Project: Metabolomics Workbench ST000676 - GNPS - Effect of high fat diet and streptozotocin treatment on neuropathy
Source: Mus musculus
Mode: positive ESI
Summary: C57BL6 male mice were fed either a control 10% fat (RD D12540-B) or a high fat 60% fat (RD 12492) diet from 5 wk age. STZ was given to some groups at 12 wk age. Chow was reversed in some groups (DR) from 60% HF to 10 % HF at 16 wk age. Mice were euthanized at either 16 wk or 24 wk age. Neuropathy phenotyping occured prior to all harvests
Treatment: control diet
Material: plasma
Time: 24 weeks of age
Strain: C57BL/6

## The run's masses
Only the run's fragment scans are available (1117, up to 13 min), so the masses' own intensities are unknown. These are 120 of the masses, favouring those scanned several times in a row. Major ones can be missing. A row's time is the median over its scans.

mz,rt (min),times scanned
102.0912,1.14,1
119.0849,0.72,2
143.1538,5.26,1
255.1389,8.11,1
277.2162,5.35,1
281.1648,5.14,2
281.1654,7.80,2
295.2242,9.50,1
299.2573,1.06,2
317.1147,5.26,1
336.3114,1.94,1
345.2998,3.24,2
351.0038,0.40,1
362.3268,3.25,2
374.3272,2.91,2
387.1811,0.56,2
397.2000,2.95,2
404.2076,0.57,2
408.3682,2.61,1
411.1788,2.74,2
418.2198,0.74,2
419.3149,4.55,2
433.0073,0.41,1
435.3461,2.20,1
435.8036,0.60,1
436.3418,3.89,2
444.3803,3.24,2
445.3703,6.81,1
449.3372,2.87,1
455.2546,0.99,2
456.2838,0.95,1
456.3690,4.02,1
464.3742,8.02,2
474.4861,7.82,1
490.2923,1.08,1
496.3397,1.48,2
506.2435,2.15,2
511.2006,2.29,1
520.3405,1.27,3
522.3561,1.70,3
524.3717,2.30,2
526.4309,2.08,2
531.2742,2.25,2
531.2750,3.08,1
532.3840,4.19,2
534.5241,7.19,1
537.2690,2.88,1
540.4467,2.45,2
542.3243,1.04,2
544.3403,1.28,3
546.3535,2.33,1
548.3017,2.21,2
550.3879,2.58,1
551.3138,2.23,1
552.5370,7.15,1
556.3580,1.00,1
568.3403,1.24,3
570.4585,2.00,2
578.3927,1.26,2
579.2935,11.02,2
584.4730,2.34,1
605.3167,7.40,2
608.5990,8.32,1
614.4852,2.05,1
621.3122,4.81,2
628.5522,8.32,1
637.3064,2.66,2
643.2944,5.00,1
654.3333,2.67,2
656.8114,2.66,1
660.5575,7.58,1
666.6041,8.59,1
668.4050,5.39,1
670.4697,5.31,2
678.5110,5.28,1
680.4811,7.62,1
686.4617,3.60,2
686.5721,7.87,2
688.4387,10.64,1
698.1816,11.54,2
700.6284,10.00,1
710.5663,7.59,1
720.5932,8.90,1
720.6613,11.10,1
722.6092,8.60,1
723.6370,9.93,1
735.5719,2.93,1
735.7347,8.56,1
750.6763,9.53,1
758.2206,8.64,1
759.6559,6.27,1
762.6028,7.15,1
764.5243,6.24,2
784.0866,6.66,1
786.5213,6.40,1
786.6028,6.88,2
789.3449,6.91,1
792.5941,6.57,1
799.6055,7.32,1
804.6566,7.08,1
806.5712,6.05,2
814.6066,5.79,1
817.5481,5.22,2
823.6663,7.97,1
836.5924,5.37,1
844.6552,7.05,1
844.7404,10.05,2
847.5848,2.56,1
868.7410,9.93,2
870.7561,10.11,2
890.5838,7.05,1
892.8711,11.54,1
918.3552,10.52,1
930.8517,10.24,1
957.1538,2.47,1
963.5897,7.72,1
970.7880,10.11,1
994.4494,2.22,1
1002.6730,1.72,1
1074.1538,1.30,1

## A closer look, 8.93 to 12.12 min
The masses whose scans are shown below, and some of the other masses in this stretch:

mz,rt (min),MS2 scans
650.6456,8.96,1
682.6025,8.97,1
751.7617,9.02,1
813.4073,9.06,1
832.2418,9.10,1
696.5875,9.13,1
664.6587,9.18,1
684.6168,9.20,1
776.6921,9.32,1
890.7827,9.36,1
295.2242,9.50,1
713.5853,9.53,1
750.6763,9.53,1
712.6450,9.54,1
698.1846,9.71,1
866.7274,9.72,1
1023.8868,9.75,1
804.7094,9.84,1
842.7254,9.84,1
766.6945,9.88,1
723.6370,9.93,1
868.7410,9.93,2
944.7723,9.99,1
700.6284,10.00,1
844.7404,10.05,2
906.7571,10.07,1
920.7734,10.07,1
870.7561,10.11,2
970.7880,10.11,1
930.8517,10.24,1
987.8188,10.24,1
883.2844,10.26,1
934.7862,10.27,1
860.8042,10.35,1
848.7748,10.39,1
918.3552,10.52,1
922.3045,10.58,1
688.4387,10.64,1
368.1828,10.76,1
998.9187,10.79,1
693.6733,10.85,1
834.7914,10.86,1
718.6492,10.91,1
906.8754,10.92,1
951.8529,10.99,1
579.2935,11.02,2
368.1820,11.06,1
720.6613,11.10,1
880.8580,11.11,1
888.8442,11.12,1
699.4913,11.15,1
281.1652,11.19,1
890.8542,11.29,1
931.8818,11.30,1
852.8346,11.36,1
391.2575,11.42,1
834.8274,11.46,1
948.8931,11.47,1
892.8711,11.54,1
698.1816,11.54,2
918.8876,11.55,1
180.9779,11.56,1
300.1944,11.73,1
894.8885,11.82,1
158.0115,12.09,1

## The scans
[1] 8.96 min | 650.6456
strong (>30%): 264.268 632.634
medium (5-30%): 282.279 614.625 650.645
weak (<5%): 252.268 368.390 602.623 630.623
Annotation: Level 3: Cer 18:1;O2/24:0 | C42H83NO3 | [M+H]+.
Fragment ions: m/z 650.645 C42H84NO3+ precursor; m/z 632.634 C42H82NO2+ (H2O lost); m/z 614.625 C42H80NO+ (2 H2O lost); m/z 602.623 C41H80NO+ (CH4O2 lost); m/z 282.279 C18H36NO+; m/z 264.268 C18H34N+; m/z 252.268 C17H34N+

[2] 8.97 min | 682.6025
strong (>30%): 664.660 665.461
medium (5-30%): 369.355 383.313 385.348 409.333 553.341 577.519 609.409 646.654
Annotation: Composition C41H80NO6+; not identified further.

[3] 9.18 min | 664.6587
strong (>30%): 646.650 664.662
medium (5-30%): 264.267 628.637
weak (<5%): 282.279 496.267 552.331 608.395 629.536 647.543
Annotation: Ion C43H86NO3+, likely [M+H]+ of C43H85NO3; structure open. Confidence 0.96. Likely class: Sphingolipids.
Fragment ions: m/z 664.662 C43H86NO3+ precursor; m/z 646.650 C43H84NO2+ (H2O lost); m/z 628.637 C43H82NO+ (2 H2O lost); m/z 264.267 C18H34N+

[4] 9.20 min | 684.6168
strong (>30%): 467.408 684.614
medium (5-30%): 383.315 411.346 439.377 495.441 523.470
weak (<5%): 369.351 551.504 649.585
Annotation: [M+NH4]+ of TG 38:0, C41H78O6 (rule-based lipid annotation).
Fragment ions: m/z 684.614 C41H82NO6+ precursor; m/z 551.504 C35H67O4+; m/z 523.470 C33H63O4+; m/z 495.441 C31H59O4+; m/z 467.408 C29H55O4+; m/z 439.377 C27H51O4+; m/z 411.346 C25H47O4+; m/z 383.315 C23H43O4+; m/z 369.351 C27H45+

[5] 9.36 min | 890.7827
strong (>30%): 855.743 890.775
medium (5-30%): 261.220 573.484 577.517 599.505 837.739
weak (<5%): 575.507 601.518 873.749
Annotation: Ion C55H104NO7+, likely [M+NH4]+ of C55H100O7; structure open. Confidence 0.99. Likely class: Glycerolipids.
Fragment ions: m/z 890.775 C55H104NO7+ precursor; m/z 855.743 C55H99O6+ (H2O + NH3 lost); m/z 601.518 C39H69O4+; m/z 577.517 C37H69O4+; m/z 573.484 C37H65O4+; m/z 261.220 C18H29O+

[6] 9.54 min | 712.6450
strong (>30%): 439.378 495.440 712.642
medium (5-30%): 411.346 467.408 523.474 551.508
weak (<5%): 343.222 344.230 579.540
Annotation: Level 3: TG 40:0 | C43H82O6 | [M+NH4]+.
Fragment ions: m/z 712.642 C43H86NO6+ precursor; m/z 523.474 C33H63O4+; m/z 495.440 C31H59O4+; m/z 467.408 C29H55O4+; m/z 439.378 C27H51O4+; m/z 411.346 C25H47O4+

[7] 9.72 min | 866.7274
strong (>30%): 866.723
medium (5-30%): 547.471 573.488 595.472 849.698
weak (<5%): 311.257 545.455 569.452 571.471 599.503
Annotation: triacylglycerol; TG 52:7; C55H92O6; [M+NH4]+. Sum composition; the individual chains are not resolved.
Fragment ions: m/z 866.723 C55H96NO6+ precursor; m/z 849.698 C55H93O6+ (NH3 lost); m/z 599.503 C39H67O4+; m/z 595.472 C39H63O4+; m/z 573.488 C37H65O4+; m/z 571.471 C37H63O4+; m/z 569.452 C37H61O4+; m/z 547.471 C35H63O4+; m/z 545.455 C35H61O4+; m/z 311.257 C19H35O3+

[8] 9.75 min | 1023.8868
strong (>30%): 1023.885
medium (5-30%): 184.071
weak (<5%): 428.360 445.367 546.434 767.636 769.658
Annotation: Ion formula probably C61H120N2O7P+. A better scan would help confirm this. Confidence 0.72.
Fragment ions: m/z 1023.885 C61H120N2O7P+ precursor; m/z 769.658 C45H90N2O5P+; m/z 767.636 C45H88N2O5P+
Candidates for C61H119N2O7P [M+H]+, with the chance of each: CCCCCCC=CCCCCCCCCCC(=O)OC(C=CCCCCCCCCCCC)C(COP(=O)([O-])OCC[N+](C)(C)C)NC(=O)CCCCCCCCCCCCCCCCCCCCC, p=0.05; CCCCCCC=CCCCCCCCCCC(=O)OC(C=CCCCCCCCCCCCCC)C(COP(=O)([O-])OCC[N+](C)(C)C)NC(=O)CCCCCCCCCCCCCCCCCCC, p=0.03; none of these, p=0.92

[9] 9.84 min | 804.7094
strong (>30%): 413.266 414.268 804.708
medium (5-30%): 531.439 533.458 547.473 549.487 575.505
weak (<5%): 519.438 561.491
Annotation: Lipid: TG 47:3 (C50H90O6, [M+NH4]+).
Fragment ions: m/z 804.708 C50H94NO6+ precursor; m/z 575.505 C37H67O4+; m/z 561.491 C36H65O4+; m/z 549.487 C35H65O4+; m/z 547.473 C35H63O4+; m/z 533.458 C34H61O4+; m/z 531.439 C34H59O4+; m/z 519.438 C33H59O4+; m/z 413.266 C26H37O4+

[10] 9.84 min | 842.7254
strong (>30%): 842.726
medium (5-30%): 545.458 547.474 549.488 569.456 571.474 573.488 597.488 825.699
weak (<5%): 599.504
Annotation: triacylglycerol; TG 50:5; C53H92O6; [M+NH4]+.
Fragment ions: m/z 842.726 C53H96NO6+ precursor; m/z 825.699 C53H93O6+ (NH3 lost); m/z 599.504 C39H67O4+; m/z 597.488 C39H65O4+; m/z 573.488 C37H65O4+; m/z 571.474 C37H63O4+; m/z 569.456 C37H61O4+; m/z 549.488 C35H65O4+; m/z 547.474 C35H63O4+; m/z 545.458 C35H61O4+

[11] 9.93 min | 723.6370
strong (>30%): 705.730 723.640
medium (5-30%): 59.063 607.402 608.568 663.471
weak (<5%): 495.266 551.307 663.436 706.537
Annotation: Ion formula probably C47H83N2O3+. This ion alone may not settle the call.

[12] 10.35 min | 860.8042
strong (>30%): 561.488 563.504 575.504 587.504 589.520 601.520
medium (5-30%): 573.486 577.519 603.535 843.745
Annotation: Ion formula probably C55H106NO5+.
Fragment ions: m/z 603.535 C39H71O4+; m/z 589.520 C38H69O4+; m/z 577.519 C37H69O4+; m/z 575.504 C37H67O4+; m/z 563.504 C36H67O4+; m/z 561.488 C36H65O4+

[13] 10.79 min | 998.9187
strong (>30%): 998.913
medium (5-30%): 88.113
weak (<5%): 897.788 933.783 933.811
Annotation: Ion formula probably C64H120NO6+. A better scan would help confirm this. Confidence 0.71.
Fragment ions: m/z 998.913 C64H120NO6+ precursor; m/z 897.788 C58H105O6+

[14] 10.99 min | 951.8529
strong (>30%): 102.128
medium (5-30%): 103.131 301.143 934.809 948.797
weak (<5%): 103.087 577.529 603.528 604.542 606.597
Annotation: Ion formula probably C61H111N2O5+. This ion alone may not settle the call. Confidence 0.66.
Fragment ions: m/z 604.542 C42H70NO+; m/z 301.143 C18H21O4+; m/z 103.087 C4H11N2O+; m/z 102.128 C6H16N+

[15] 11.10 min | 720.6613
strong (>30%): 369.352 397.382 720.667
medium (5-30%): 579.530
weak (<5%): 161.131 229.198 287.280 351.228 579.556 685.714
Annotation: Ion C49H86NO2+, likely [M+NH4]+ of C49H82O2; structure open. Confidence 0.95. Likely class: Steroids and steroid derivatives.
Fragment ions: m/z 720.667 C49H86NO2+ precursor; m/z 397.382 C29H49+; m/z 369.352 C27H45+
Candidates for C49H82O2 [M+NH4]+, with the chance of each: CCC=CCC=CCC=CCCCCCCCCCC(=O)OC1CCC2(C)C(=CCC3C2CCC2(C)C(C(C)CCC(CC)C(C)C)CCC32)C1, p=0.43; none of these, p=0.57

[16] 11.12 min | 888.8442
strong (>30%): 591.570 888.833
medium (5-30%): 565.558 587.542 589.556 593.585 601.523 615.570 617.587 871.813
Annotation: Ion formula probably C57H110NO5+.
Fragment ions: m/z 888.833 C57H110NO5+ precursor; m/z 871.813 C57H107O5+ (NH3 lost); m/z 617.587 C41H77O3+; m/z 615.570 C41H75O3+; m/z 593.585 C39H77O3+; m/z 591.570 C39H75O3+; m/z 589.556 C39H73O3+; m/z 587.542 C39H71O3+; m/z 565.558 C37H73O3+

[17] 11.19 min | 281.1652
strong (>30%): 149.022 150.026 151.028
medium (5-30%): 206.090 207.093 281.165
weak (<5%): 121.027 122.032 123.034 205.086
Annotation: Ion formula probably C16H23O4+. What was isolated is the M+2 isotope of that ion.

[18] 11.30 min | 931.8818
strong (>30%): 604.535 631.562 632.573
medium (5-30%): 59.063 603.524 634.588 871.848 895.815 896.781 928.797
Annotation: Composition C59H115N2O5+; not identified further. This ion alone may not settle the call. Confidence 0.95.
Fragment ions: m/z 871.848 C58H111O4+ (CH4N2O lost); m/z 632.573 C41H76O4+•; m/z 631.562 C41H75O4+; m/z 603.524 C38H69NO4+•

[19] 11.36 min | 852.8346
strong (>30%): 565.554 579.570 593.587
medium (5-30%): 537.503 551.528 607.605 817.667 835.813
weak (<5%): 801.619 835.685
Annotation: Ion formula probably C54H110NO5+. Confidence 0.81.
Fragment ions: m/z 835.813 C54H107O5+ (NH3 lost); m/z 607.605 C40H79O3+; m/z 593.587 C39H77O3+; m/z 579.570 C38H75O3+; m/z 565.554 C37H73O3+

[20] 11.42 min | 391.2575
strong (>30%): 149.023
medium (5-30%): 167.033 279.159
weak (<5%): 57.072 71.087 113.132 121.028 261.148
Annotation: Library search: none. Tentative formulas, best first: C22H35N2O4+ 0.15.

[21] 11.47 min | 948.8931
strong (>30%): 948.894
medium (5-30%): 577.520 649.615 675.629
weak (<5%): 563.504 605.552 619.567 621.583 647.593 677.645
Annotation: [M+NH4]+ of TG 57:1, C60H114O6 (rule-based lipid annotation).
Fragment ions: m/z 948.894 C60H118NO6+ precursor; m/z 677.645 C44H85O4+; m/z 675.629 C44H83O4+; m/z 649.615 C42H81O4+; m/z 647.593 C42H79O4+; m/z 621.583 C40H77O4+; m/z 619.567 C40H75O4+; m/z 605.552 C39H73O4+; m/z 577.520 C37H69O4+; m/z 563.504 C36H67O4+

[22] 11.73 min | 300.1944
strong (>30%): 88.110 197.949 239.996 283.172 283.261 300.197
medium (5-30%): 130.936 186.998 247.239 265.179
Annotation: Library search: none. No formula scored well.

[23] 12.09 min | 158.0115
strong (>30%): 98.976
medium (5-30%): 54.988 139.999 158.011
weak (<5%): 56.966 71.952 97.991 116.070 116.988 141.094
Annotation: Reads as inorganic or metal-containing ion. Confidence 0.80.

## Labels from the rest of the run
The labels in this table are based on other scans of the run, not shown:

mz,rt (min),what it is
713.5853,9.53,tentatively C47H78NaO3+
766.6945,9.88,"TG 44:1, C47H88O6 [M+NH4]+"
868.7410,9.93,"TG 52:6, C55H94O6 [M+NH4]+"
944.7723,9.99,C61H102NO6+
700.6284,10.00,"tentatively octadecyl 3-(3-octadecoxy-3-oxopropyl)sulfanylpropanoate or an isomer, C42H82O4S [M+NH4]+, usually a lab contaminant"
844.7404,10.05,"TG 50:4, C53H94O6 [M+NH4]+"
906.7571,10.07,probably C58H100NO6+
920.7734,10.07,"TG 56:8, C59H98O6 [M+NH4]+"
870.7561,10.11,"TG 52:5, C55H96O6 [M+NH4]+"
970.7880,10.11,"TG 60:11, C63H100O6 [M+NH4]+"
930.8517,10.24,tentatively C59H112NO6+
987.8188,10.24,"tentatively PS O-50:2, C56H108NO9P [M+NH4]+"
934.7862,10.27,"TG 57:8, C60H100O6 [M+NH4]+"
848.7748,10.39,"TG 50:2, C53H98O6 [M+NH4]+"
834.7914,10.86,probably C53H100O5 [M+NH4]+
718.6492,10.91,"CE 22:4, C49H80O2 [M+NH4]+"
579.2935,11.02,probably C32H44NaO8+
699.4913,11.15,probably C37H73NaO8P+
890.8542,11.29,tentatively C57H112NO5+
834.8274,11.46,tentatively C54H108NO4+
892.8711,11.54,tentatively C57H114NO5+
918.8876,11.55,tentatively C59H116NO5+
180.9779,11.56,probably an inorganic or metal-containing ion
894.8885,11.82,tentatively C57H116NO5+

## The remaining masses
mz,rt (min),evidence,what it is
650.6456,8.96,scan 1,"Cer 18:1;O2/24:0, C42H83NO3 [M+H]+"
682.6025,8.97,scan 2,probably C41H80NO6+
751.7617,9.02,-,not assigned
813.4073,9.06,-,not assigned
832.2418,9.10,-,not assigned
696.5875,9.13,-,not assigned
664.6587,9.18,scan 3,probably C43H85NO3 [M+H]+
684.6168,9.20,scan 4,"TG 38:0, C41H78O6 [M+NH4]+"
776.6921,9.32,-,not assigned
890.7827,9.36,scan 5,probably C55H100O7 [M+NH4]+
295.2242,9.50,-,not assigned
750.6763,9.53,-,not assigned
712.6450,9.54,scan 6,"TG 40:0, C43H82O6 [M+NH4]+"
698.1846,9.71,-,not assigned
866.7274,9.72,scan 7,"TG 52:7, C55H92O6 [M+NH4]+"
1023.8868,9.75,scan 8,tentatively C61H120N2O7P+
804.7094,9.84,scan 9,"TG 47:3, C50H90O6 [M+NH4]+"
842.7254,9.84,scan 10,"TG 50:5, C53H92O6 [M+NH4]+"
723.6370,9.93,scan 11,tentatively C47H83N2O3+
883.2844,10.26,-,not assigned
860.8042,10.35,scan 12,tentatively C55H106NO5+
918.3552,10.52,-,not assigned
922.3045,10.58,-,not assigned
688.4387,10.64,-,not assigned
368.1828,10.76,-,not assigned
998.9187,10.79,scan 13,tentatively C64H120NO6+
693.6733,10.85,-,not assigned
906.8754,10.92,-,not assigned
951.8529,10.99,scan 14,tentatively C61H111N2O5+
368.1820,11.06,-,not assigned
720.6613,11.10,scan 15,probably C49H82O2 [M+NH4]+
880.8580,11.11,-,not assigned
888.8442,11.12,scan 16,tentatively C57H110NO5+
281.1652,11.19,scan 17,perhaps an isotope peak of C16H23O4+
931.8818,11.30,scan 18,probably C59H115N2O5+
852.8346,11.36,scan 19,tentatively C54H110NO5+
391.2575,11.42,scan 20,not assigned
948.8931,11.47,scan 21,"TG 57:1, C60H114O6 [M+NH4]+"
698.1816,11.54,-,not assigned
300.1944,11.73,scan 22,not assigned
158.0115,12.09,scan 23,probably an inorganic or metal-containing ion